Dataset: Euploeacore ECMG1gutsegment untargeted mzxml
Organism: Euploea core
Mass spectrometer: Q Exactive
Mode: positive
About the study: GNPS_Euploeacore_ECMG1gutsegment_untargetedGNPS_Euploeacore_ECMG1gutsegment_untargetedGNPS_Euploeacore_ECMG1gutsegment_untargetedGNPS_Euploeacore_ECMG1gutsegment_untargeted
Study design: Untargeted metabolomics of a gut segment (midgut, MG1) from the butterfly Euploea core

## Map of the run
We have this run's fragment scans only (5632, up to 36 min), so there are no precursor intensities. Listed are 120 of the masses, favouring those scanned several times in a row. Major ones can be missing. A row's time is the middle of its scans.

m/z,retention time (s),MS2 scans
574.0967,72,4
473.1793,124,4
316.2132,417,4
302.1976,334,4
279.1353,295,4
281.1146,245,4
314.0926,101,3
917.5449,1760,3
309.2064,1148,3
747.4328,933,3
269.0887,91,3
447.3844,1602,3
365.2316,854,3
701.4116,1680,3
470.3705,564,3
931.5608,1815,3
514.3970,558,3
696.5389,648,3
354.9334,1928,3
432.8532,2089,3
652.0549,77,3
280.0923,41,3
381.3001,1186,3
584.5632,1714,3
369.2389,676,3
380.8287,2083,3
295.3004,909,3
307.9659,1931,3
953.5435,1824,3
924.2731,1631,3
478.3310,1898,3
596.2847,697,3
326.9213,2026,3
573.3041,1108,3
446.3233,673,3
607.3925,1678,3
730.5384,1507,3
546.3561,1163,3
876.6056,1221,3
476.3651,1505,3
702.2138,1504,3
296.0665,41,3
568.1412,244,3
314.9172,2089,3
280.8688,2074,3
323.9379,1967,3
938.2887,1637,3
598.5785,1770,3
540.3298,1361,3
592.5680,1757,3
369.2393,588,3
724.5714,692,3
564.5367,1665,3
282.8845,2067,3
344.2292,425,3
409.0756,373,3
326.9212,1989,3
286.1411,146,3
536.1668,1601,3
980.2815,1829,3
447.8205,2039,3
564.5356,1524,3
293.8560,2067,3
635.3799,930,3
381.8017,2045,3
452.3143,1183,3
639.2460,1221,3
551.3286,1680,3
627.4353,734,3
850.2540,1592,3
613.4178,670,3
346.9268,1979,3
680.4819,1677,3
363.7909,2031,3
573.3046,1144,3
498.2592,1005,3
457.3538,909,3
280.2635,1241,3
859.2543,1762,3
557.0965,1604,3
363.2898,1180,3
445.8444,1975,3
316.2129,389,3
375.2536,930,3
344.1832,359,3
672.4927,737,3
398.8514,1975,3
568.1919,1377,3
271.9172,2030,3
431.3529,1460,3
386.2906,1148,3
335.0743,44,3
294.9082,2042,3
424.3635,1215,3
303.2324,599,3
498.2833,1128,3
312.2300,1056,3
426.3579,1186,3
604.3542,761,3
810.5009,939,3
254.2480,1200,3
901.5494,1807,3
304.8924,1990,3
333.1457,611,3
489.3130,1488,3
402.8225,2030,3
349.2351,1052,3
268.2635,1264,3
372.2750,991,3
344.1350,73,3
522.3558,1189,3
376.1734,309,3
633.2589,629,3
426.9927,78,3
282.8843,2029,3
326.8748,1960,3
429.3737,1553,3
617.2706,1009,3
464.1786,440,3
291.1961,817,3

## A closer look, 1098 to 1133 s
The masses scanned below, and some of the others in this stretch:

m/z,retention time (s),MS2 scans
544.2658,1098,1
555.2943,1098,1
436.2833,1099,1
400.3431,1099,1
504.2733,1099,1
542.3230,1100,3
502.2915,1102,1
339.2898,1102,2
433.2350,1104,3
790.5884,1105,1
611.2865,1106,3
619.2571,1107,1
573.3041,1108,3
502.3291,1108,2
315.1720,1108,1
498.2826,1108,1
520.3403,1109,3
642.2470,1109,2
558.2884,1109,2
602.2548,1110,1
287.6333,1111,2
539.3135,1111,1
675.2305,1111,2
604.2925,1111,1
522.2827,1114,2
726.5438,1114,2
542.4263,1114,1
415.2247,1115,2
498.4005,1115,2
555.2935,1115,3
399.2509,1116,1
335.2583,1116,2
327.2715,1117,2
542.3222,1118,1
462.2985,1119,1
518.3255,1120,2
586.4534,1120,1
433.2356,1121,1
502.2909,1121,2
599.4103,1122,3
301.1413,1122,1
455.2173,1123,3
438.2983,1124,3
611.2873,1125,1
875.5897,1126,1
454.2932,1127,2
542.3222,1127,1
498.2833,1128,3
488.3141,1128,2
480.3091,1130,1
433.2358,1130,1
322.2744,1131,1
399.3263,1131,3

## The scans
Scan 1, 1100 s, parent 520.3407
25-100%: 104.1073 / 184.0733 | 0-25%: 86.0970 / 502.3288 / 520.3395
lysophosphatidylcholine; LPC 18:2; C26H50NO7P; [M+H]+.
Annotated peaks: 86.0970 C5H12N+; 104.1073 C5H14NO+; 184.0733 C5H15NO4P+; 502.3288 C26H49NO6P+ (loss of H2O); 520.3395 precursor

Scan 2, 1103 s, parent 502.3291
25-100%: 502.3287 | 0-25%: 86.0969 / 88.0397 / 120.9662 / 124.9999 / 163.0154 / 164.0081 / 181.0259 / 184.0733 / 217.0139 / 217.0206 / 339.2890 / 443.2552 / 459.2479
Ion formula probably C26H49NO6P+. Class: Glycerophospholipids.
Annotated peaks: 86.0969 C5H12N+; 88.0397 C3H6NO2+; 124.9999 C2H6O4P+; 163.0154 C5H8O4P+; 181.0259 C5H10O5P+; 184.0733 C5H15NO4P+; 339.2890 C21H39O3+; 443.2552 C23H40O6P+ (loss of C3H9N); 502.3287 precursor

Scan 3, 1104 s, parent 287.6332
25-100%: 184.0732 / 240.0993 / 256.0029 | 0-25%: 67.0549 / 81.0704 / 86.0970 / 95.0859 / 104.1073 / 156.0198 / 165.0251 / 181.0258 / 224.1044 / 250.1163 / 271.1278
Low-mass fragments fit 86.0970 C5H12N+, 81.0704 C6H9+, 67.0549 C5H7+. Formula: undetermined. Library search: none.

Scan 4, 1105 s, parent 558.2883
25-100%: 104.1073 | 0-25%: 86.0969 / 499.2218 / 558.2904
Low-mass fragments fit 104.1073 C5H14NO+, 86.0969 C5H12N+. Commonly read as 104.1073 (choline), 86.0969 (leucine or isoleucine immonium), though other structures fit. Candidate ion formulas, none certain: C31H44NO6S+, score 0.11. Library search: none.

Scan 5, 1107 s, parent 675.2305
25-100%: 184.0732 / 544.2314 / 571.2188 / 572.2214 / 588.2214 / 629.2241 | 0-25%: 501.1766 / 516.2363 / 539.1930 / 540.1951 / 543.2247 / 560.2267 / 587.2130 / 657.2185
Losses from the precursor: H2O to 657.2185, CH2O2 to 629.2241. Formula: undetermined. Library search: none.

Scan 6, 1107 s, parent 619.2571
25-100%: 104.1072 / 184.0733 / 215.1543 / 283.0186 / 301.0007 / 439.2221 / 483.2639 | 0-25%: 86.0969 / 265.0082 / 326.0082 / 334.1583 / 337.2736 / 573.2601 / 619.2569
Low-mass fragments fit 104.1072 C5H14NO+, 86.0969 C5H12N+. Commonly read as 104.1072 (choline), though other structures fit. Formula: undetermined. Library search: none.

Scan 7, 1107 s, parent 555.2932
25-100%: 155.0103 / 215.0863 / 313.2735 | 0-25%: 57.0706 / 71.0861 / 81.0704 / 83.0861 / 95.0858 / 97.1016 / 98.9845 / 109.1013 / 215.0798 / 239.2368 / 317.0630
Likely the lipid LPI 16:0 (C25H49O12P, [M+H-H2O]+).
Annotated peaks: 57.0706 C4H9+; 71.0861 C5H11+; 81.0704 C6H9+; 83.0861 C6H11+; 95.0858 C7H11+; 97.1016 C7H13+; 98.9845 H4O4P+; 109.1013 C8H13+; 155.0103 C3H8O5P+; 215.0863 C17H11+; 239.2368 C16H31O+; 313.2735 C19H37O3+; 317.0630 C9H18O10P+

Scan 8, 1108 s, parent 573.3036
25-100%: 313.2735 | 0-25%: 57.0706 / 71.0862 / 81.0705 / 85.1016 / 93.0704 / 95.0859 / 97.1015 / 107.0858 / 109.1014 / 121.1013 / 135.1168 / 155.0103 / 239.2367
Tentatively the lipid LPI 16:0 (C25H49O12P, [M+H]+). This ion alone may not settle the call.
Annotated peaks: 57.0706 C4H9+; 71.0862 C5H11+; 81.0705 C6H9+; 85.1016 C6H13+; 93.0704 C7H9+; 95.0859 C7H11+; 97.1015 C7H13+; 107.0858 C8H11+; 109.1014 C8H13+; 121.1013 C9H13+; 135.1168 C10H15+; 155.0103 C3H8O5P+; 239.2367 C16H31O+; 313.2735 C19H37O3+

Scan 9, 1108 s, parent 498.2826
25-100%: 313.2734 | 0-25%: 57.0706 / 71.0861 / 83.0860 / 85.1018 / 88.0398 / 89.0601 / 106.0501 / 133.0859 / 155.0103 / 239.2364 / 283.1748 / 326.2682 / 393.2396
Tentatively the lipid LPS 16:0 (C22H44NO9P, [M+H]+).
Annotated peaks: 57.0706 C4H9+; 71.0861 C5H11+; 83.0860 C6H11+; 85.1018 C6H13+; 88.0398 C3H6NO2+; 89.0601 C4H9O2+; 106.0501 C3H8NO3+; 133.0859 C6H13O3+; 155.0103 C3H8O5P+; 239.2364 C16H31O+; 313.2734 C19H37O3+; 326.2682 C19H36NO3+; 393.2396 C19H38O6P+

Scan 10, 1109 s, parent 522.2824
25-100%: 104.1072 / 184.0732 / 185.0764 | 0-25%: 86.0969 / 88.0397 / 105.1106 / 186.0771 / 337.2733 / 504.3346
Low-mass fragments fit 104.1072 C5H14NO+, 86.0969 C5H12N+. Commonly read as 104.1072 (choline), though other structures fit. Formula: undetermined. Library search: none.

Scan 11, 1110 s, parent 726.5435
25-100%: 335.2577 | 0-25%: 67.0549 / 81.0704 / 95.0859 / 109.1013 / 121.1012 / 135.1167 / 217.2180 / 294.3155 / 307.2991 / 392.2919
Composition C41H77NO7P+; not identified further.
Annotated peaks: 67.0549 C5H7+; 81.0704 C6H9+; 95.0859 C7H11+; 109.1013 C8H13+; 121.1012 C9H13+; 135.1167 C10H15+; 294.3155 C20H40N+; 307.2991 C21H39O+; 335.2577 C21H35O3+; 392.2919 C20H43NO4P+

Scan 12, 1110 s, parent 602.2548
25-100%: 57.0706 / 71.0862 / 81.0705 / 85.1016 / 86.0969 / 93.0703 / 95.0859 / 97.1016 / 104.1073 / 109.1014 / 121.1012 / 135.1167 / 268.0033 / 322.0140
Low-mass fragments fit 135.1167 C10H15+, 121.1012 C9H13+, 109.1014 C8H13+, 104.1073 C5H14NO+, 97.1016 C7H13+, 95.0859 C7H11+, 93.0703 C7H9+, 86.0969 C5H12N+, 85.1016 C6H13+, 81.0705 C6H9+, 71.0862 C5H11+, 57.0706 C4H9+. Commonly read as 104.1073 (choline), though other structures fit. Formula: undetermined. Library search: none.

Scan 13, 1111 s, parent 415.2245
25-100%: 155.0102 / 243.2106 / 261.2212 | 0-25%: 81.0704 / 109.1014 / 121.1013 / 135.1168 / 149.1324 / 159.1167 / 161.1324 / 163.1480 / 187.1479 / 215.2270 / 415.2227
Tentatively the lipid LPA 18:3 (C21H37O7P, [M+H-H2O]+). This ion alone may not settle the call.
Annotated peaks: 81.0704 C6H9+; 109.1014 C8H13+; 121.1013 C9H13+; 135.1168 C10H15+; 149.1324 C11H17+; 155.0102 C3H8O5P+; 159.1167 C12H15+; 161.1324 C12H17+; 163.1480 C12H19+; 187.1479 C14H19+; 243.2106 C18H27+; 261.2212 C18H29O+; 415.2227 precursor

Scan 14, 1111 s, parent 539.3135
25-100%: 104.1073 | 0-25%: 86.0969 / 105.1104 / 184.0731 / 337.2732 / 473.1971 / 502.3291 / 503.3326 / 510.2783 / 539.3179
Low-mass fragments fit 104.1073 C5H14NO+, 86.0969 C5H12N+. Commonly read as 104.1073 (choline), though other structures fit. Formula: undetermined. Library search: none.

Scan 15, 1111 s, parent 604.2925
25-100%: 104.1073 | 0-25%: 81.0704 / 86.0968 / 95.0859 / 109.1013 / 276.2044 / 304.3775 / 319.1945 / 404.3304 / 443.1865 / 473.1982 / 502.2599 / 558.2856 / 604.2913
Losses from the precursor: CH2O2 to 558.2856. Low-mass fragments fit 109.1013 C8H13+, 104.1073 C5H14NO+, 95.0859 C7H11+, 86.0968 C5H12N+, 81.0704 C6H9+. Commonly read as 104.1073 (choline), though other structures fit. Formula: undetermined. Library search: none.

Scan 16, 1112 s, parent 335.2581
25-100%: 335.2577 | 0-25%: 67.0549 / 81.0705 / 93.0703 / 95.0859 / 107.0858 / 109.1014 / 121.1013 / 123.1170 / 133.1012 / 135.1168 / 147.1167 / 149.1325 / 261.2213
Composition C21H35O3+; not identified further.
Annotated peaks: 67.0549 C5H7+; 81.0705 C6H9+; 93.0703 C7H9+; 95.0859 C7H11+; 107.0858 C8H11+; 109.1014 C8H13+; 121.1013 C9H13+; 123.1170 C9H15+; 133.1012 C10H13+; 135.1168 C10H15+; 147.1167 C11H15+; 149.1325 C11H17+; 261.2213 C18H29O+ (loss of C3H6O2); 335.2577 precursor

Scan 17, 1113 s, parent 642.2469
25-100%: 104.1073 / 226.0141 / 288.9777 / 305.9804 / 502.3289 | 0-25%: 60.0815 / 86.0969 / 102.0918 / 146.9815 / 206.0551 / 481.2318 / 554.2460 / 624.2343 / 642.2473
Low-mass fragments fit 104.1073 C5H14NO+, 102.0918 C5H12NO+, 86.0969 C5H12N+, 60.0815 C3H10N+. Commonly read as 104.1073 (choline), though other structures fit. Formula: undetermined. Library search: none.

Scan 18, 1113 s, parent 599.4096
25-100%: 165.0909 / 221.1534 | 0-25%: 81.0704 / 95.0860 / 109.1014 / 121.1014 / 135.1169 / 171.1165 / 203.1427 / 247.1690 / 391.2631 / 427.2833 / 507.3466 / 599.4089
Ion formula probably C40H55O4+.
Annotated peaks: 81.0704 C6H9+; 95.0860 C7H11+; 109.1014 C8H13+; 121.1014 C9H13+; 135.1169 C10H15+; 165.0909 C10H13O2+; 171.1165 C13H15+; 203.1427 C14H19O+; 221.1534 C14H21O2+; 247.1690 C16H23O2+; 391.2631 C27H35O2+; 427.2833 C27H39O4+; 507.3466 C33H47O4+ (loss of C7H8); 599.4089 precursor

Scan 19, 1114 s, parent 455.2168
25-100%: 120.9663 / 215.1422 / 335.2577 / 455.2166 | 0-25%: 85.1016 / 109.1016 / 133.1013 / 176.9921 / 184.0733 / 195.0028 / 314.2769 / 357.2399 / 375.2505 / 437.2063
Tentatively the lipid LPA 18:3 (C21H37O7P, [M+Na]+).
Annotated peaks: 85.1016 C6H13+; 109.1016 C8H13+; 133.1013 C10H13+; 176.9921 C3H7NaO5P+; 195.0028 C3H9NaO6P+; 335.2577 C19H36NaO3+; 357.2399 C21H34NaO3+ (loss of H3PO4); 375.2505 C21H36NaO4+ (loss of HPO3); 437.2063 C21H35NaO6P+ (loss of H2O); 455.2166 precursor

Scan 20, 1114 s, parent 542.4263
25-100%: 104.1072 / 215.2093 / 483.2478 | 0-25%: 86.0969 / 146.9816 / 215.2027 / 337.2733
Low-mass fragments fit 104.1072 C5H14NO+, 86.0969 C5H12N+. Commonly read as 104.1072 (choline), though other structures fit. Formula: undetermined. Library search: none.

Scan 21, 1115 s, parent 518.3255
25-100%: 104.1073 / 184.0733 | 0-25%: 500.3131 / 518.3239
lysophosphatidylcholine; LPC 18:3; C26H48NO7P; [M+H]+.
Annotated peaks: 104.1073 C5H14NO+; 184.0733 C5H15NO4P+; 500.3131 C26H47NO6P+ (loss of H2O); 518.3239 precursor

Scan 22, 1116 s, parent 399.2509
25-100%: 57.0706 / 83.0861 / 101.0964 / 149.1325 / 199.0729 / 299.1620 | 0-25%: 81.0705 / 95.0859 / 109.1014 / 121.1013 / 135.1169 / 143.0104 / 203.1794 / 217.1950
[M+H]+ of C18H39O7P; best candidate, uncertain: Tri(butoxyethyl)phosphate, CCCCOCCOP(=O)(OCCOCCCC)OCCOCCCC.
Ranked candidates for C18H39O7P [M+H]+: Tri(butoxyethyl)phosphate, CCCCOCCOP(=O)(OCCOCCCC)OCCOCCCC (58%); something else (42%)
Annotated peaks: 57.0706 C4H9+; 81.0705 C6H9+; 83.0861 C6H11+; 95.0859 C7H11+; 101.0964 C6H13O+; 109.1014 C8H13+; 121.1013 C9H13+; 135.1169 C10H15+; 143.0104 C2H8O5P+; 149.1325 C11H17+; 199.0729 C6H16O5P+; 203.1794 C15H23+; 217.1950 C16H25+; 299.1620 C12H28O6P+

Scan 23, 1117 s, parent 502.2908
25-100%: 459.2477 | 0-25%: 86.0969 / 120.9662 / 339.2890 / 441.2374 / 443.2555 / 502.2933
Likely the lipid LPE 18:1 (C23H46NO7P, [M+Na]+).
Annotated peaks: 86.0969 C5H12N+; 441.2374 C21H39NaO6P+ (loss of C2H7NO); 459.2477 C21H41NaO7P+ (loss of C2H5N); 502.2933 precursor

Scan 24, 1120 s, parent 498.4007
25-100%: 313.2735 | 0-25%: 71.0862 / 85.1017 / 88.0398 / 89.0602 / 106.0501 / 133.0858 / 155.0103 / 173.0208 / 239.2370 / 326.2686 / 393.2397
Low-mass fragments fit 106.0501 C3H8NO3+, 88.0398 C3H6NO2+, 85.1017 C6H13+, 71.0862 C5H11+. Formula: undetermined. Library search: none.

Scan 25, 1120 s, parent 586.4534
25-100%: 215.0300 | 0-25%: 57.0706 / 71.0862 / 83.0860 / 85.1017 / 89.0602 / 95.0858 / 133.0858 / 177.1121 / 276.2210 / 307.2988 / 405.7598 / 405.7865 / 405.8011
Ion formula probably C29H64NO10+. Much of the strong signal is not assigned to this ion.

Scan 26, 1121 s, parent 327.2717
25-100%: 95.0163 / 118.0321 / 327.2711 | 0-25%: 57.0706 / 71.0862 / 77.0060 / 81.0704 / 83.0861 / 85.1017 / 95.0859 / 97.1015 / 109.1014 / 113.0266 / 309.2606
Low-mass fragments fit 97.1015 C7H13+, 95.0859 C7H11+, 83.0861 C6H11+, 71.0862 C5H11+. Formula: undetermined. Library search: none.

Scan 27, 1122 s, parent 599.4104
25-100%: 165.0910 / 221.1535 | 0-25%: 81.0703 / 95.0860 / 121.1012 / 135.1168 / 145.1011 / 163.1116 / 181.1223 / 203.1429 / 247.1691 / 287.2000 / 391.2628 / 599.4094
Ion formula probably C40H55O4+.
Annotated peaks: 81.0703 C6H9+; 95.0860 C7H11+; 121.1012 C9H13+; 135.1168 C10H15+; 145.1011 C11H13+; 163.1116 C11H15O+; 165.0910 C10H13O2+; 181.1223 C11H17O2+; 203.1429 C14H19O+; 221.1535 C14H21O2+; 247.1691 C16H23O2+; 287.2000 C19H27O2+; 391.2628 C27H35O2+; 599.4094 precursor

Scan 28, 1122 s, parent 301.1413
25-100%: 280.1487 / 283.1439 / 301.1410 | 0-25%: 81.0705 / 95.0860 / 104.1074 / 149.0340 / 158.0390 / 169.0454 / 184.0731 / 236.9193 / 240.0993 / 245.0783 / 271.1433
Ion formula probably C16H22NaO4+.

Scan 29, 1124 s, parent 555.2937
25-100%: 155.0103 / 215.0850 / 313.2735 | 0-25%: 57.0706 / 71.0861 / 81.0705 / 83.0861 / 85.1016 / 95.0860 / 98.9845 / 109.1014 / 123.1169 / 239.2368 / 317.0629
Likely the lipid LPI 16:0 (C25H49O12P, [M+H-H2O]+).
Annotated peaks: 57.0706 C4H9+; 71.0861 C5H11+; 81.0705 C6H9+; 83.0861 C6H11+; 85.1016 C6H13+; 95.0860 C7H11+; 98.9845 H4O4P+; 109.1014 C8H13+; 123.1169 C9H15+; 155.0103 C3H8O5P+; 215.0850 C17H11+; 239.2368 C16H31O+; 313.2735 C19H37O3+; 317.0629 C9H18O10P+

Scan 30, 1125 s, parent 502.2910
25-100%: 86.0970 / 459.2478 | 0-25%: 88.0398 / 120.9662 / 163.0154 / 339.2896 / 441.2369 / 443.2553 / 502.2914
Likely formula C23H46NO7P ([M+Na]+, ion C23H46NNaO7P+).
Annotated peaks: 86.0970 C5H12N+; 88.0398 C3H6NO2+; 339.2896 C21H39O3+; 441.2369 C21H39NaO6P+ (loss of C2H7NO); 459.2478 C21H41NaO7P+ (loss of C2H5N); 502.2914 precursor

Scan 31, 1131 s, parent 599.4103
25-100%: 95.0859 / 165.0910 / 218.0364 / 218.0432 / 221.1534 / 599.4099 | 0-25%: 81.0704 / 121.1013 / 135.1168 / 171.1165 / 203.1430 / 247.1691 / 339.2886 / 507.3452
Ion formula probably C40H55O4+. A better scan would help confirm this.
Annotated peaks: 81.0704 C6H9+; 95.0859 C7H11+; 121.1013 C9H13+; 135.1168 C10H15+; 165.0910 C10H13O2+; 171.1165 C13H15+; 203.1430 C14H19O+; 221.1534 C14H21O2+; 247.1691 C16H23O2+; 339.2886 C21H39O3+; 507.3452 C33H47O4+ (loss of C7H8); 599.4099 precursor

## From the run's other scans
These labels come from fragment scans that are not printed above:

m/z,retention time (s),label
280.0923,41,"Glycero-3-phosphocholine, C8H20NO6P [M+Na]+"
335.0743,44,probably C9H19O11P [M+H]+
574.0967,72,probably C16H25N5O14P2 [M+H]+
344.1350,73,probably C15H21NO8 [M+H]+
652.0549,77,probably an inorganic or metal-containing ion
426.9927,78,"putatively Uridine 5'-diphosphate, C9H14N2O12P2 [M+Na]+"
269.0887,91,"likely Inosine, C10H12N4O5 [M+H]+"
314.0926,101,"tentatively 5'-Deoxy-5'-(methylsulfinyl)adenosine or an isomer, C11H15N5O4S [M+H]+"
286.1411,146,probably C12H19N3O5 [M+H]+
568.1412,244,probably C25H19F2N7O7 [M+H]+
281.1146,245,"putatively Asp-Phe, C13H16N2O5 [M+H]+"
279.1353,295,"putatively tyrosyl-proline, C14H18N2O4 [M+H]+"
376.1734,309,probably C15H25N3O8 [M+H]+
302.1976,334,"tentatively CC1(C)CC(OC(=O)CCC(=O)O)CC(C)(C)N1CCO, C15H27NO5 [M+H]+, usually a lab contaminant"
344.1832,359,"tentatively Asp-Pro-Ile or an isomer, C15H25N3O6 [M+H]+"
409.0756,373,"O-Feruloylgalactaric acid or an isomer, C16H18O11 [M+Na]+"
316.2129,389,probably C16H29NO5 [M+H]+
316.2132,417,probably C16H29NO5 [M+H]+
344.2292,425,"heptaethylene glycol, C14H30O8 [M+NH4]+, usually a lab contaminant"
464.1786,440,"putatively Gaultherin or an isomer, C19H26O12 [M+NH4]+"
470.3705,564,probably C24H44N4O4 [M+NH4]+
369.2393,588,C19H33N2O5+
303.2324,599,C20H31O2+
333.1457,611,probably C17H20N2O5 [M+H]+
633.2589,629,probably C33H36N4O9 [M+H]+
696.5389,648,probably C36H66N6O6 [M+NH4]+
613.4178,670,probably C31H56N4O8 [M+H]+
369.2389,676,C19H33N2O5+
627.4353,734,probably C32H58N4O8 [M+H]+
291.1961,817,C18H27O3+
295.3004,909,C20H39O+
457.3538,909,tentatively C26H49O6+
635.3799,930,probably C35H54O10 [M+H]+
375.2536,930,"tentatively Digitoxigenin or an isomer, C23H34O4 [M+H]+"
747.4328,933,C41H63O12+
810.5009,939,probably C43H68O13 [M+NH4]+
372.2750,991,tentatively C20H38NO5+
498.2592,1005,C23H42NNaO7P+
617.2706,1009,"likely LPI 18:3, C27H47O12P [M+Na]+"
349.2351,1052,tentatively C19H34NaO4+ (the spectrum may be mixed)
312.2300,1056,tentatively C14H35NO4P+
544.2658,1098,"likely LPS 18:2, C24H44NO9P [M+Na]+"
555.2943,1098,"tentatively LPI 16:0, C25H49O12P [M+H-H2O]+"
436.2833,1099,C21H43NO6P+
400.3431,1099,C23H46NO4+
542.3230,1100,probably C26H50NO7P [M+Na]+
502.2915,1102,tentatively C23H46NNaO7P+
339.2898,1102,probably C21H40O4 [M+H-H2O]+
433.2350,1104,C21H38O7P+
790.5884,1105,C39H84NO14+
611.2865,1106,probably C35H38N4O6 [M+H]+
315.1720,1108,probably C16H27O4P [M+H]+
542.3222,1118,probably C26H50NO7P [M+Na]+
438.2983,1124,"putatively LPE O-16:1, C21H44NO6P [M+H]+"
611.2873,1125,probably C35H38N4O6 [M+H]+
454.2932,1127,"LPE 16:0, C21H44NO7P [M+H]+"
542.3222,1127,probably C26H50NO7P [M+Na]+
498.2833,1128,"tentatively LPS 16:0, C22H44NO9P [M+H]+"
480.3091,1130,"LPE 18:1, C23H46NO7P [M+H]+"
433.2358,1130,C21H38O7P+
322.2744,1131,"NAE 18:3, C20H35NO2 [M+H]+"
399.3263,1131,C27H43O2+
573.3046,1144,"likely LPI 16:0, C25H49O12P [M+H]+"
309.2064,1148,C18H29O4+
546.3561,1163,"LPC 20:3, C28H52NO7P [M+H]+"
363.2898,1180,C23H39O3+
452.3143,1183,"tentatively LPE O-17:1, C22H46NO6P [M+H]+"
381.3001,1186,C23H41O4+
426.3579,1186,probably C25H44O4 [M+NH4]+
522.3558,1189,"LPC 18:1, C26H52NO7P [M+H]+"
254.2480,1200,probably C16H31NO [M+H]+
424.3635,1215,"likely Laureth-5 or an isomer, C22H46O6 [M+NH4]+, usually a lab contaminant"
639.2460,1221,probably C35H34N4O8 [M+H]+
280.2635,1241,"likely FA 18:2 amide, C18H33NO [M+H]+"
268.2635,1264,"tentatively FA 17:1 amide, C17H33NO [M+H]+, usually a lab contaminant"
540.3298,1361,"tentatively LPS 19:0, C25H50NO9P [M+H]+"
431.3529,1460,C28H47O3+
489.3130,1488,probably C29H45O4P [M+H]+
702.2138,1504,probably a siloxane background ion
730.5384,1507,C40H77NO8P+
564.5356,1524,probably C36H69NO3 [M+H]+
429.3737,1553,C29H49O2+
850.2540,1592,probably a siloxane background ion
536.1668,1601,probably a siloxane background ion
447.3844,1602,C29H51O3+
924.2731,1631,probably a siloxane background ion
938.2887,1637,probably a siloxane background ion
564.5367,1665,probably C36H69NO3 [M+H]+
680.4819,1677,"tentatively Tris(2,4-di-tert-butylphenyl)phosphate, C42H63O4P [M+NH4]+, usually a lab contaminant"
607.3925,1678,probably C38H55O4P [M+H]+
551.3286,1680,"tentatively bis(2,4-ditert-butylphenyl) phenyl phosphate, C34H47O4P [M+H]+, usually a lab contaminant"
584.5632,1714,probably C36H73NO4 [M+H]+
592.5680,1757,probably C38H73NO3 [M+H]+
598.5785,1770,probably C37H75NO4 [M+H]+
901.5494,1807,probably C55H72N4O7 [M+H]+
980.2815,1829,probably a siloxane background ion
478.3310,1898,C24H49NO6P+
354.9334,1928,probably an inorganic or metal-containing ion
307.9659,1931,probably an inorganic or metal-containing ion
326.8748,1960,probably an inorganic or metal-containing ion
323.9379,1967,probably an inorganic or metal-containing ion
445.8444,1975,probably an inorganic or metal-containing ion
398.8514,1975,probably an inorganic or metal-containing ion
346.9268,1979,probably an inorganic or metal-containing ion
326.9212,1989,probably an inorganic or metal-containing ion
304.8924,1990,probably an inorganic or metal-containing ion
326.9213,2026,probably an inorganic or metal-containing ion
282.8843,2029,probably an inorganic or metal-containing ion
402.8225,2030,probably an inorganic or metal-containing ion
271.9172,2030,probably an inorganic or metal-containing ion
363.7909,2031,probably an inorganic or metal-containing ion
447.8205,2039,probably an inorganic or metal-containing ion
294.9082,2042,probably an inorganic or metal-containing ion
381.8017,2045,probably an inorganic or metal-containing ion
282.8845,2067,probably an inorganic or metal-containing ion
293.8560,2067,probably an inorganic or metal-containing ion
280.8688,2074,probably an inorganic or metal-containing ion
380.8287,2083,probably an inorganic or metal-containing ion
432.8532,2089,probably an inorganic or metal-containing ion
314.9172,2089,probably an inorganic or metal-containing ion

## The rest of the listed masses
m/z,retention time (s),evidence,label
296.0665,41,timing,probably [M+K]+ of the molecule that gives 280.0923 (Glycero-3-phosphocholine)
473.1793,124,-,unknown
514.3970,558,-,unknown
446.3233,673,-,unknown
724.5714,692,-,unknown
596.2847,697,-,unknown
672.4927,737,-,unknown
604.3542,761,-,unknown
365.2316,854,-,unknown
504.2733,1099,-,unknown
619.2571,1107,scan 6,unknown
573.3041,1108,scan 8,"tentatively LPI 16:0, C25H49O12P [M+H]+"
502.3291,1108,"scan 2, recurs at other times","tentatively C26H49NO6P+ (perhaps background, or a peak's tail)"
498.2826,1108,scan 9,"tentatively LPS 16:0, C22H44NO9P [M+H]+"
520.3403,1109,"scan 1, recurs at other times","LPC 18:2, C26H50NO7P [M+H]+ (perhaps background, or a peak's tail)"
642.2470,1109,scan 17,unknown
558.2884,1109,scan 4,unknown
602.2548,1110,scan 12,unknown
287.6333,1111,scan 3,unknown
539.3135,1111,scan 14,unknown
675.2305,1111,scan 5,unknown
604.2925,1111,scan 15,unknown
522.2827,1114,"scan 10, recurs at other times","unknown (perhaps background, or a peak's tail)"
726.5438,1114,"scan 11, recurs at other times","C41H77NO7P+ (perhaps background, or a peak's tail)"
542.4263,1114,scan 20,unknown
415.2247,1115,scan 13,"tentatively LPA 18:3, C21H37O7P [M+H-H2O]+"
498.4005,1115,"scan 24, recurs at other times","unknown (perhaps background, or a peak's tail)"
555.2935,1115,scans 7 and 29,"likely LPI 16:0, C25H49O12P [M+H-H2O]+"
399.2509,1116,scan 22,"tentatively Tri(butoxyethyl)phosphate, C18H39O7P [M+H]+, usually a lab contaminant"
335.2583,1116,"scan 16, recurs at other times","C21H35O3+ (perhaps background, or a peak's tail)"
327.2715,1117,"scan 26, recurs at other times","unknown (perhaps background, or a peak's tail)"
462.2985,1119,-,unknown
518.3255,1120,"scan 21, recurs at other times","LPC 18:3, C26H48NO7P [M+H]+ (perhaps background, or a peak's tail)"
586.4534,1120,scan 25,tentatively C29H64NO10+ (the spectrum may be mixed)
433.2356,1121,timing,probably [M+H]+ of the molecule that gives 455.2173 (tentatively LPA 18:3)
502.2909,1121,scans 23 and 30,"likely LPE 18:1, C23H46NO7P [M+Na]+"
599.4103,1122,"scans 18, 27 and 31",tentatively C40H55O4+
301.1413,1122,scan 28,tentatively C16H22NaO4+
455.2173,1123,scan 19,"tentatively LPA 18:3, C21H37O7P [M+Na]+"
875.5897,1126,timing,probably [2M+H]+ of the molecule that gives 438.2983 (putatively LPE O-16:1)
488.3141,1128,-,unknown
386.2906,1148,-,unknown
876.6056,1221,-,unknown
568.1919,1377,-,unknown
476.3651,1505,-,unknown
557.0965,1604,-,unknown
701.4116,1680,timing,"probably [M+K]+ of the molecule that gives 680.4819 (tentatively Tris(2,4-di-tert-butylphenyl)phosphate), usually a lab contaminant"
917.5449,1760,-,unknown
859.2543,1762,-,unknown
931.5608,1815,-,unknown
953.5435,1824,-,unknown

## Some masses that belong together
- At 41 s, 2 masses probably come from one molecule, Glycero-3-phosphocholine (C8H20NO6P): 280.0923 [M+Na]+ and 296.0665 [M+K]+.
- At 1123 s, 2 masses probably come from one molecule, tentatively LPA 18:3 (C21H37O7P): 455.2173 [M+Na]+ and 433.2356 [M+H]+.
- At 1124 s, 2 masses probably come from one molecule, putatively LPE O-16:1 (C21H44NO6P): 438.2983 [M+H]+ and 875.5897 [2M+H]+.
- At 1677 s, 2 masses probably come from one molecule, tentatively Tris(2,4-di-tert-butylphenyl)phosphate (C42H63O4P), usually a lab contaminant: 680.4819 [M+NH4]+ and 701.4116 [M+K]+.